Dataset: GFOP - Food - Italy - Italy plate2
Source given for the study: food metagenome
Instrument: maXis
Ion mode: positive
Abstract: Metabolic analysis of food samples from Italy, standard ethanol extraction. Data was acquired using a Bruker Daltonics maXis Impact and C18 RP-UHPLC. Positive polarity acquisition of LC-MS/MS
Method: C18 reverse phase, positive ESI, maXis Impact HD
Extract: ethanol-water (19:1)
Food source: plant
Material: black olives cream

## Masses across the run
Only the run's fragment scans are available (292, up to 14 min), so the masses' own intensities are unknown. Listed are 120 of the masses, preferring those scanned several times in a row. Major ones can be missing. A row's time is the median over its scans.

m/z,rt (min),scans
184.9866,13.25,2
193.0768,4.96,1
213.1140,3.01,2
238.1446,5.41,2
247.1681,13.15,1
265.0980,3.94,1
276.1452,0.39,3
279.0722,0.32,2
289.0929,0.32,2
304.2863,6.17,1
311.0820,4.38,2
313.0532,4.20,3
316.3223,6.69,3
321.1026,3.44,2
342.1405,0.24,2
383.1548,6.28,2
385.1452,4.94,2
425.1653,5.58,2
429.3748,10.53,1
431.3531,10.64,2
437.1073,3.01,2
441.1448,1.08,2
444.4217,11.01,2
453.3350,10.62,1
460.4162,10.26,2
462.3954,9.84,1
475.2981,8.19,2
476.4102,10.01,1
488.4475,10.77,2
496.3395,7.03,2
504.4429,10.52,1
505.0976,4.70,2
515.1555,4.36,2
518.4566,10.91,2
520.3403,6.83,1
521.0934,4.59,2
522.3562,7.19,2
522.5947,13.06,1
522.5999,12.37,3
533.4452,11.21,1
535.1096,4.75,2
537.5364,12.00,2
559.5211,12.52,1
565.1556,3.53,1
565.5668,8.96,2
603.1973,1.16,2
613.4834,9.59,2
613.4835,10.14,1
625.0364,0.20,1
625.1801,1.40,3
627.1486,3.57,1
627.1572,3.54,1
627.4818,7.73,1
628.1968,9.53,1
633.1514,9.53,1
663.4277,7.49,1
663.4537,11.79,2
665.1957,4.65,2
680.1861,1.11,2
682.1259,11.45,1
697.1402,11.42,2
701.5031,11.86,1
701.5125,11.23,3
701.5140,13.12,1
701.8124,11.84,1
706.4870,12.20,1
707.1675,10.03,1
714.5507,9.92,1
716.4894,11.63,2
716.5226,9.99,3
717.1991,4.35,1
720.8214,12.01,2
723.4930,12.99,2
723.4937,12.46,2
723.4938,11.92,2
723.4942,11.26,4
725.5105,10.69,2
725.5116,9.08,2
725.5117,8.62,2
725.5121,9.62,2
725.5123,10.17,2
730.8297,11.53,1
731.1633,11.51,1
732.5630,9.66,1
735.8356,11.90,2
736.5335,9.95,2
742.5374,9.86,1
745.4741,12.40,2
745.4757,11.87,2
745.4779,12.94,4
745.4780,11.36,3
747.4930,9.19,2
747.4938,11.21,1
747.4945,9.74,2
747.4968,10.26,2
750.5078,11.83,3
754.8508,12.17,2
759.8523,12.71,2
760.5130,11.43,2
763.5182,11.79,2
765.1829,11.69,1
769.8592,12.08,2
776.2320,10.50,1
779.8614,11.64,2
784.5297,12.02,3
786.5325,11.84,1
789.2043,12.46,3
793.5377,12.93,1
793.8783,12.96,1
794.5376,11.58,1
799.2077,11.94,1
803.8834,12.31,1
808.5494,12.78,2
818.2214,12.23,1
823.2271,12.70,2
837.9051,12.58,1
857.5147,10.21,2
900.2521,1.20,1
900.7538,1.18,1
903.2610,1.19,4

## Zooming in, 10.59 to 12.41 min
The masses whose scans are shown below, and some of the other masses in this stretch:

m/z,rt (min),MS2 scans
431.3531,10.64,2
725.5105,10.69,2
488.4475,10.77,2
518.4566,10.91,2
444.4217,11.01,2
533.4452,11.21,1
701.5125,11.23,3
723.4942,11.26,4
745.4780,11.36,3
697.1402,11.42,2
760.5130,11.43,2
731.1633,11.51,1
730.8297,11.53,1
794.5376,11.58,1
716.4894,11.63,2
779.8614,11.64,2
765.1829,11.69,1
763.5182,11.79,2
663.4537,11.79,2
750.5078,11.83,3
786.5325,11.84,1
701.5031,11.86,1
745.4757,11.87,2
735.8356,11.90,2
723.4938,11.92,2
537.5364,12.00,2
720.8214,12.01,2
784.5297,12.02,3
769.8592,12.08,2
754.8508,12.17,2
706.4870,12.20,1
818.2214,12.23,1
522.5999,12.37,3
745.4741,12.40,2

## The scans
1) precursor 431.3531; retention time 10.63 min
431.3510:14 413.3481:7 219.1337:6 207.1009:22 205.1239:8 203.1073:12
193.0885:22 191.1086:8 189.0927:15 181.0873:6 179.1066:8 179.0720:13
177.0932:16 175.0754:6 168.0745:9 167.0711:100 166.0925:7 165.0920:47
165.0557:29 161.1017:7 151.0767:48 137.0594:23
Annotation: Ion formula probably C28H47O3+. A better scan would help confirm this.
Chance of each structure for C28H46O3 [M+H]+: CC1=C(C)C2=C(CCC(C)(CCCC(C)CCCC(C)CCCC(C)C)O2)C(=O)C1=O, p=0.07; CC(=CCC1=C(O)C(C)=C(C)C(=O)C1=O)CCCC(C)CCCC(C)CCCC(C)C, p=0.04; Cc1c(O)cc2c(c1C)OC(C)(CCCC(C)CCCC(C)CCCC(C)C)CC2=O, p=0.03; something else, p=0.86

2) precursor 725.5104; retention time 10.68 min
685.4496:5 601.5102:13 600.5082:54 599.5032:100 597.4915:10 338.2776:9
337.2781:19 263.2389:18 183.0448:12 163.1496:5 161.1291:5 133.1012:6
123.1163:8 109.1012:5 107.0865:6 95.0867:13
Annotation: C41H74O8P+; most likely C41H73O8P as [M+H]+. No structure assigned.

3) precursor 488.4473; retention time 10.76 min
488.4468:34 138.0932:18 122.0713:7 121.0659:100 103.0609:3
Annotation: Tentatively N-Tetracosanoyltyramine, CCCCCCCCCCCCCCCCCCCCCCCC(=O)NCCc1ccc(O)cc1 or a related isomer (C32H57NO2, [M+H]+).

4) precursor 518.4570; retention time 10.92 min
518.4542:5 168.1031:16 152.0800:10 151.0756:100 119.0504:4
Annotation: Composition C33H60NO3+; not identified further.

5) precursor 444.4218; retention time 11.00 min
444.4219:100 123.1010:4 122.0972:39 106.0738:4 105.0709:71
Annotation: Assigned product ions: 122.0972 C8H12N+, 105.0709 C8H9+. C30H54NO+; most likely C30H53NO as [M+H]+. No structure assigned.

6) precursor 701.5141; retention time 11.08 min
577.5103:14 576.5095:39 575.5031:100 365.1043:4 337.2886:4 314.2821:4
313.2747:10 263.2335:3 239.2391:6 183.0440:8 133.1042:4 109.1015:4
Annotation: Fragments: 313.2747 C19H37O3+, 239.2391 C16H31O+. C39H74O8P+; most likely C39H73O8P as [M+H]+. No structure assigned.

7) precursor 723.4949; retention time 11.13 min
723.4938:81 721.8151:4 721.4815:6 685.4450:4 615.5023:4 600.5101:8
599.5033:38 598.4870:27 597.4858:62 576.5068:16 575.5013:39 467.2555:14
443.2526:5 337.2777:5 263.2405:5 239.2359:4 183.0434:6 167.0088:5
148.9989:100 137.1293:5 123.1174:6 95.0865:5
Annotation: Comes out with scan 6, and the two masses fit one molecule, C39H73O8P, as [M+H]+ there and [M+Na]+ here. Tentatively CCCCCC=CCC=CCCCCCCCC(=O)OCC(COP(=O)(O)OCC)OC(=O)CCCCCCCCCCCCCCC or a related isomer (C39H73O8P, [M+Na]+).

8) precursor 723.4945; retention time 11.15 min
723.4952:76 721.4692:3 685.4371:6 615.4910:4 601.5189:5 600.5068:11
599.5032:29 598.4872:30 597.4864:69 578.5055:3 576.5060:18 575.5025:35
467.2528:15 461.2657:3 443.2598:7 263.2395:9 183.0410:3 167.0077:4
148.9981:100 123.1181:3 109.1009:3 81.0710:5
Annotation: Comes out with scan 6, and the two masses fit one molecule, C39H73O8P, as [M+H]+ there and [M+Na]+ here. Fragments: 599.5032 C37H68NaO4+, 148.9981 C2H7NaO4P+. Tentatively CCCCCC=CCC=CCCCCCCCC(=O)OCC(COP(=O)(O)OCC)OC(=O)CCCCCCCCCCCCCCC or a related isomer (C39H73O8P, [M+Na]+). Class: Glycerophospholipids.

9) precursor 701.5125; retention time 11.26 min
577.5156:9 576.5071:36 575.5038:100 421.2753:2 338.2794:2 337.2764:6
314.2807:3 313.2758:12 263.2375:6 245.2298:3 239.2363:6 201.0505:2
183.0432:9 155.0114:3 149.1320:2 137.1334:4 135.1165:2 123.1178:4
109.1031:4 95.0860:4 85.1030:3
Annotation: Appears at about the same time as scan 7, and the two masses fit one molecule, C39H73O8P, as [M+Na]+ there and [M+H]+ here. So this ion is probably C39H74O8P+.

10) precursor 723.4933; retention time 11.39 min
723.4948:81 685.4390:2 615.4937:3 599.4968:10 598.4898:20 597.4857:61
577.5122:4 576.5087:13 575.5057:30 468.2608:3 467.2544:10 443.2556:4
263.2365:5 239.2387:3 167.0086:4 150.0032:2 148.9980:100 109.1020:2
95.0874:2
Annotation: This mass peaks at the same time as that of scan 6, and together they fit one molecule, C39H73O8P, as [M+H]+ there and [M+Na]+ here. Fragments: 467.2544 C23H41NaO6P+, 263.2365 C16H32NaO+, 167.0086 C2H9NaO5P+, 148.9980 C2H7NaO4P+. Tentatively CCCCCC=CCC=CCCCCCCCC(=O)OCC(COP(=O)(O)OCC)OC(=O)CCCCCCCCCCCCCCC or a related isomer (C39H73O8P, [M+Na]+).

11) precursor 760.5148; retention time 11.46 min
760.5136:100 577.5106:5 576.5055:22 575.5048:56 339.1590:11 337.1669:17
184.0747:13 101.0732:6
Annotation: Peaks explained: 575.5048 C37H67O4+, 337.1669 C18H25O6+. Lipid: PS 34:2 (C40H74NO10P, [M+H]+). Sum composition; the individual chains are not resolved.

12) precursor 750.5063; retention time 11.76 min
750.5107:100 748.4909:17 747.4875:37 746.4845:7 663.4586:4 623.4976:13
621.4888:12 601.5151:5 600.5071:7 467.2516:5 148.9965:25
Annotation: Formula candidates: C42H73NO8P+ 0.18. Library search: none.

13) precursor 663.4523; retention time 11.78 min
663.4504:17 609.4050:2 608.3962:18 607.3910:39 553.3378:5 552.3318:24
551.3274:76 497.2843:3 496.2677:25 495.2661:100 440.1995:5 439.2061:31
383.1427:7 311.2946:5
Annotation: Fragment formulas: 607.3910 C38H56O4P+, 495.2661 C30H40O4P+, 439.2061 C26H32O4P+, 383.1427 C22H24O4P+. Tris(2,4-di-tert-butylphenyl)phosphate, C42H63O4P, [M+H]+, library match (level 2). SMILES CC(C)(C)c1ccc(OP(=O)(Oc2ccc(C(C)(C)C)cc2C(C)(C)C)Oc2ccc(C(C)(C)C)cc2C(C)(C)C)c(C(C)(C)C)c1

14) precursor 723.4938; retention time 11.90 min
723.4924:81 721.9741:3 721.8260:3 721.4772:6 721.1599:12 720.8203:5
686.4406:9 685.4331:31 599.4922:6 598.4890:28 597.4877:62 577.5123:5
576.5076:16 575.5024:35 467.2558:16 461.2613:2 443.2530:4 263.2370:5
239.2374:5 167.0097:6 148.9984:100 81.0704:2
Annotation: Assigned ions: 467.2558 C23H41NaO6P+, 167.0097 C2H9NaO5P+, 148.9984 C2H7NaO4P+. Tentatively CCCCCC=CCC=CCCCCCCCC(=O)OCC(COP(=O)(O)OCC)OC(=O)CCCCCCCCCCCCCCC or a related isomer (C39H73O8P, [M+Na]+).

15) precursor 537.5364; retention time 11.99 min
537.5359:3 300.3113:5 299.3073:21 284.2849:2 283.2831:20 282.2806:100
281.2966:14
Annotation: Tentatively N-[2-(hexadecanoylamino)ethyl]hexadecanamide, CCCCCCCCCCCCCCCC(=O)NCCNC(=O)CCCCCCCCCCCCCCC or a related isomer (C34H68N2O2, [M+H]+).

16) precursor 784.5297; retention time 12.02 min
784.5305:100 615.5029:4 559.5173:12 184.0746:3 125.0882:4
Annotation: Tentatively the lipid PC 38:8 (C46H76NO8P, [M+H-H2O]+).

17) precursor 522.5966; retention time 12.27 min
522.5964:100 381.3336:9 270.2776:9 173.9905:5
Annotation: Ion formula probably C36H76N+.

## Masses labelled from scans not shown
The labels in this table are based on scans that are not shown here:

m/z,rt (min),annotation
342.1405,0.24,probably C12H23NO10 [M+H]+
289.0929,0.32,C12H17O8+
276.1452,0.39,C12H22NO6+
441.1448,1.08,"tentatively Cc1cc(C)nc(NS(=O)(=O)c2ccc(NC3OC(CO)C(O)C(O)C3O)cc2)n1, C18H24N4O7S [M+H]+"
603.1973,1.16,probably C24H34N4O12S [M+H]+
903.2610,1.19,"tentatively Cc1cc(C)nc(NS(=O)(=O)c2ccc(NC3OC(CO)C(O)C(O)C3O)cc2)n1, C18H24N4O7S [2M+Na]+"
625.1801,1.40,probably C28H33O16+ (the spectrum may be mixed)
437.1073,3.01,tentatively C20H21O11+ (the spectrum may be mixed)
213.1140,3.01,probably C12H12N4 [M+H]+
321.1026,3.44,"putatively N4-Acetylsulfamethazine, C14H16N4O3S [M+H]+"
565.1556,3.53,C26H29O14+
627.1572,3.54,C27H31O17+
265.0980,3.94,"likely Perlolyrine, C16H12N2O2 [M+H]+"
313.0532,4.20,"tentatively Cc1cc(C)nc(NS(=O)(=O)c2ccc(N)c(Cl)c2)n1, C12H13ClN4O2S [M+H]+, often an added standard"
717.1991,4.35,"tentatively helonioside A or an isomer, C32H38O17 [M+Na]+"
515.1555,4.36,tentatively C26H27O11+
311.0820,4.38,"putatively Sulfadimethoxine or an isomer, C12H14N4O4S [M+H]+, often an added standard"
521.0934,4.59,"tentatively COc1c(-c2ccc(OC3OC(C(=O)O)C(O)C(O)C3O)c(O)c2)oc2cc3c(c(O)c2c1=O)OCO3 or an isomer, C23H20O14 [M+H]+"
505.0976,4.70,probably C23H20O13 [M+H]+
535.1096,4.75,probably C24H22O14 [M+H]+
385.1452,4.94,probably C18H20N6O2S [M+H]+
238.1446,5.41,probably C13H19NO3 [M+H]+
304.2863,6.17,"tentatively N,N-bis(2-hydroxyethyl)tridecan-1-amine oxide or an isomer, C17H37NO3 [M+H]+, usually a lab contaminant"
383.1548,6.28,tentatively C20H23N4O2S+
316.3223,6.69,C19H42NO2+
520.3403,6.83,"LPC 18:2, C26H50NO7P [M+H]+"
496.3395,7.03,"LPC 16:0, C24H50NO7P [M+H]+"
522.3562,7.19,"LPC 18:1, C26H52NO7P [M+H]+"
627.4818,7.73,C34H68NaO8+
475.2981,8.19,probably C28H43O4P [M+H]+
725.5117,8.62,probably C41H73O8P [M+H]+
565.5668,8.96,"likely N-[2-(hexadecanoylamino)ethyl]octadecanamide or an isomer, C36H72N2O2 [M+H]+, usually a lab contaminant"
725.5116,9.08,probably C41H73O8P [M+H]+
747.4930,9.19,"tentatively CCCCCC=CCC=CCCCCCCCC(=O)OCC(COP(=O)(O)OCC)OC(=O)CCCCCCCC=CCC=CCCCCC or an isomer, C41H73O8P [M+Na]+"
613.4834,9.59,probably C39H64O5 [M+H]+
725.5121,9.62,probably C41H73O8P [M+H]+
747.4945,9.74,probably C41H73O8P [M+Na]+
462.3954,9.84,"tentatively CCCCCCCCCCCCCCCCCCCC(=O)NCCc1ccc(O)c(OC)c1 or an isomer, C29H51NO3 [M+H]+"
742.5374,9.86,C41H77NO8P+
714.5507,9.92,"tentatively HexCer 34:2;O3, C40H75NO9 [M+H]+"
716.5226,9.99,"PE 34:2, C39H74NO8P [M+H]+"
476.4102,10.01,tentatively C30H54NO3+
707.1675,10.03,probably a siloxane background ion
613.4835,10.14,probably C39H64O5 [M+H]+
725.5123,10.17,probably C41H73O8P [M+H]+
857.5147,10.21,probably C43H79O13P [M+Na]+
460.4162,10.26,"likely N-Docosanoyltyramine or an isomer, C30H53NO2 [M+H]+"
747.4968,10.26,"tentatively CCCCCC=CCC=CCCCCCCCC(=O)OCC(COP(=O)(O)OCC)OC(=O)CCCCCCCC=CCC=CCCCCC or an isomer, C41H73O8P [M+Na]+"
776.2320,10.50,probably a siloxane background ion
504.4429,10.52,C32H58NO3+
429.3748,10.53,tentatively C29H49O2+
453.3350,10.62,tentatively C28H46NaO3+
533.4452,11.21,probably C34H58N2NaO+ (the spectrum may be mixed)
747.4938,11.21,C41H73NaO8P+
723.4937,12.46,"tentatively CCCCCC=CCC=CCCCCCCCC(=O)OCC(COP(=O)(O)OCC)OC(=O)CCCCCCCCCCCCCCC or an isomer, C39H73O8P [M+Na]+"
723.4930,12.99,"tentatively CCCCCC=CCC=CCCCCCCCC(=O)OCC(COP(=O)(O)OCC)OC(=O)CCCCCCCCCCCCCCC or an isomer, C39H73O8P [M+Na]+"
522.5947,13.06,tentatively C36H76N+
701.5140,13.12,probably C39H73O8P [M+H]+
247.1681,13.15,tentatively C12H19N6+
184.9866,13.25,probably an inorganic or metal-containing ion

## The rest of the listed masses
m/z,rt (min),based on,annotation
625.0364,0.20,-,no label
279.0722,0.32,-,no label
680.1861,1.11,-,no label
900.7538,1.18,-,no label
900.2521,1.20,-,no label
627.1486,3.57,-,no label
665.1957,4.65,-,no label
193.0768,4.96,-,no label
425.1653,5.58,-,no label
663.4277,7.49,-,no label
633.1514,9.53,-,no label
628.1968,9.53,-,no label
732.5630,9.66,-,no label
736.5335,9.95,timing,probably [M+Na]+ of the molecule that gives 714.5507 (tentatively HexCer 34:2;O3)
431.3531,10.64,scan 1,tentatively C28H47O3+
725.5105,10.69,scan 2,probably C41H73O8P [M+H]+
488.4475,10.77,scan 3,"tentatively N-Tetracosanoyltyramine or an isomer, C32H57NO2 [M+H]+"
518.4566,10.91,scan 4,C33H60NO3+
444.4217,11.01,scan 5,probably C30H53NO [M+H]+
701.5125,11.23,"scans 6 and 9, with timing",probably [M+H]+ of the molecule that gives 723.4942 (C39H73O8P)
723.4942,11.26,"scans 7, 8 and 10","tentatively CCCCCC=CCC=CCCCCCCCC(=O)OCC(COP(=O)(O)OCC)OC(=O)CCCCCCCCCCCCCCC or an isomer, C39H73O8P [M+Na]+"
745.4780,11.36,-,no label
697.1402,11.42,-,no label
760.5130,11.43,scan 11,"PS 34:2, C40H74NO10P [M+H]+"
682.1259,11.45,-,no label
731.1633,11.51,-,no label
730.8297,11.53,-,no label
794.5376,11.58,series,"likely a PEG-type polymer or detergent, in a series 44.026 Da apart in neutral mass"
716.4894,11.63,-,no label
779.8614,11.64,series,"likely a PEG-type polymer or detergent, in a series 44.026 Da apart in neutral mass"
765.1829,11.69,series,"likely a PEG-type polymer or detergent, in a series 44.026 Da apart in neutral mass"
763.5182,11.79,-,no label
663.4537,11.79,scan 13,"putatively Tris(2,4-di-tert-butylphenyl)phosphate, C42H63O4P [M+H]+, usually a lab contaminant"
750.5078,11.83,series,"likely a PEG-type polymer or detergent, in a series 44.026 Da apart in neutral mass"
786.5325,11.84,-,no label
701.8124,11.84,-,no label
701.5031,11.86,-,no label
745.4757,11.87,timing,probably [M+2Na-H]+ of the molecule that gives 723.4938 (C39H73O8P)
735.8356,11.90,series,"likely a PEG-type polymer or detergent, in a series 44.026 Da apart in neutral mass"
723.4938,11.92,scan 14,"tentatively CCCCCC=CCC=CCCCCCCCC(=O)OCC(COP(=O)(O)OCC)OC(=O)CCCCCCCCCCCCCCC or an isomer, C39H73O8P [M+Na]+"
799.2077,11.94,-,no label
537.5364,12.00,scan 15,"tentatively N-[2-(hexadecanoylamino)ethyl]hexadecanamide or an isomer, C34H68N2O2 [M+H]+, usually a lab contaminant"
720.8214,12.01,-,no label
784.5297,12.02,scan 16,"tentatively PC 38:8, C46H76NO8P [M+H-H2O]+"
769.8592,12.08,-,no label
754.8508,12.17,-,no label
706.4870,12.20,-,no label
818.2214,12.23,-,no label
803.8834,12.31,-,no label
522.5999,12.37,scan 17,tentatively C36H76N+
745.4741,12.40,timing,probably [M+2Na-H]+ of the molecule that gives 723.4937 (C39H73O8P)
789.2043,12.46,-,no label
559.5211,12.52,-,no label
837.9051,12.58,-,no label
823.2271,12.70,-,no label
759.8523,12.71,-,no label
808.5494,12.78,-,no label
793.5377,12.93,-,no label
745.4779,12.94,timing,probably [M+2Na-H]+ of the molecule that gives 723.4930 (C39H73O8P)
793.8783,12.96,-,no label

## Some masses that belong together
- At 9.92 min, 2 masses probably come from one molecule, tentatively HexCer 34:2;O3 (C40H75NO9): 714.5507 [M+H]+ and 736.5335 [M+Na]+.
- At 11.26 min, 2 masses probably come from one molecule, tentatively CCCCCC=CCC=CCCCCCCCC(=O)OCC(COP(=O)(O)OCC)OC(=O)CCCCCCCCCCCCCCC or an isomer (C39H73O8P): 723.4942 [M+Na]+ and 701.5125 [M+H]+.
- At 11.92 min, 2 masses probably come from one molecule, tentatively CCCCCC=CCC=CCCCCCCCC(=O)OCC(COP(=O)(O)OCC)OC(=O)CCCCCCCCCCCCCCC or an isomer (C39H73O8P): 723.4938 [M+Na]+ and 745.4757 [M+2Na-H]+.
- At 12.46 min, 2 masses probably come from one molecule, tentatively CCCCCC=CCC=CCCCCCCCC(=O)OCC(COP(=O)(O)OCC)OC(=O)CCCCCCCCCCCCCCC or an isomer (C39H73O8P): 723.4937 [M+Na]+ and 745.4741 [M+2Na-H]+.
- At 12.99 min, 2 masses probably come from one molecule, tentatively CCCCCC=CCC=CCCCCCCCC(=O)OCC(COP(=O)(O)OCC)OC(=O)CCCCCCCCCCCCCCC or an isomer (C39H73O8P): 723.4930 [M+Na]+ and 745.4779 [M+2Na-H]+.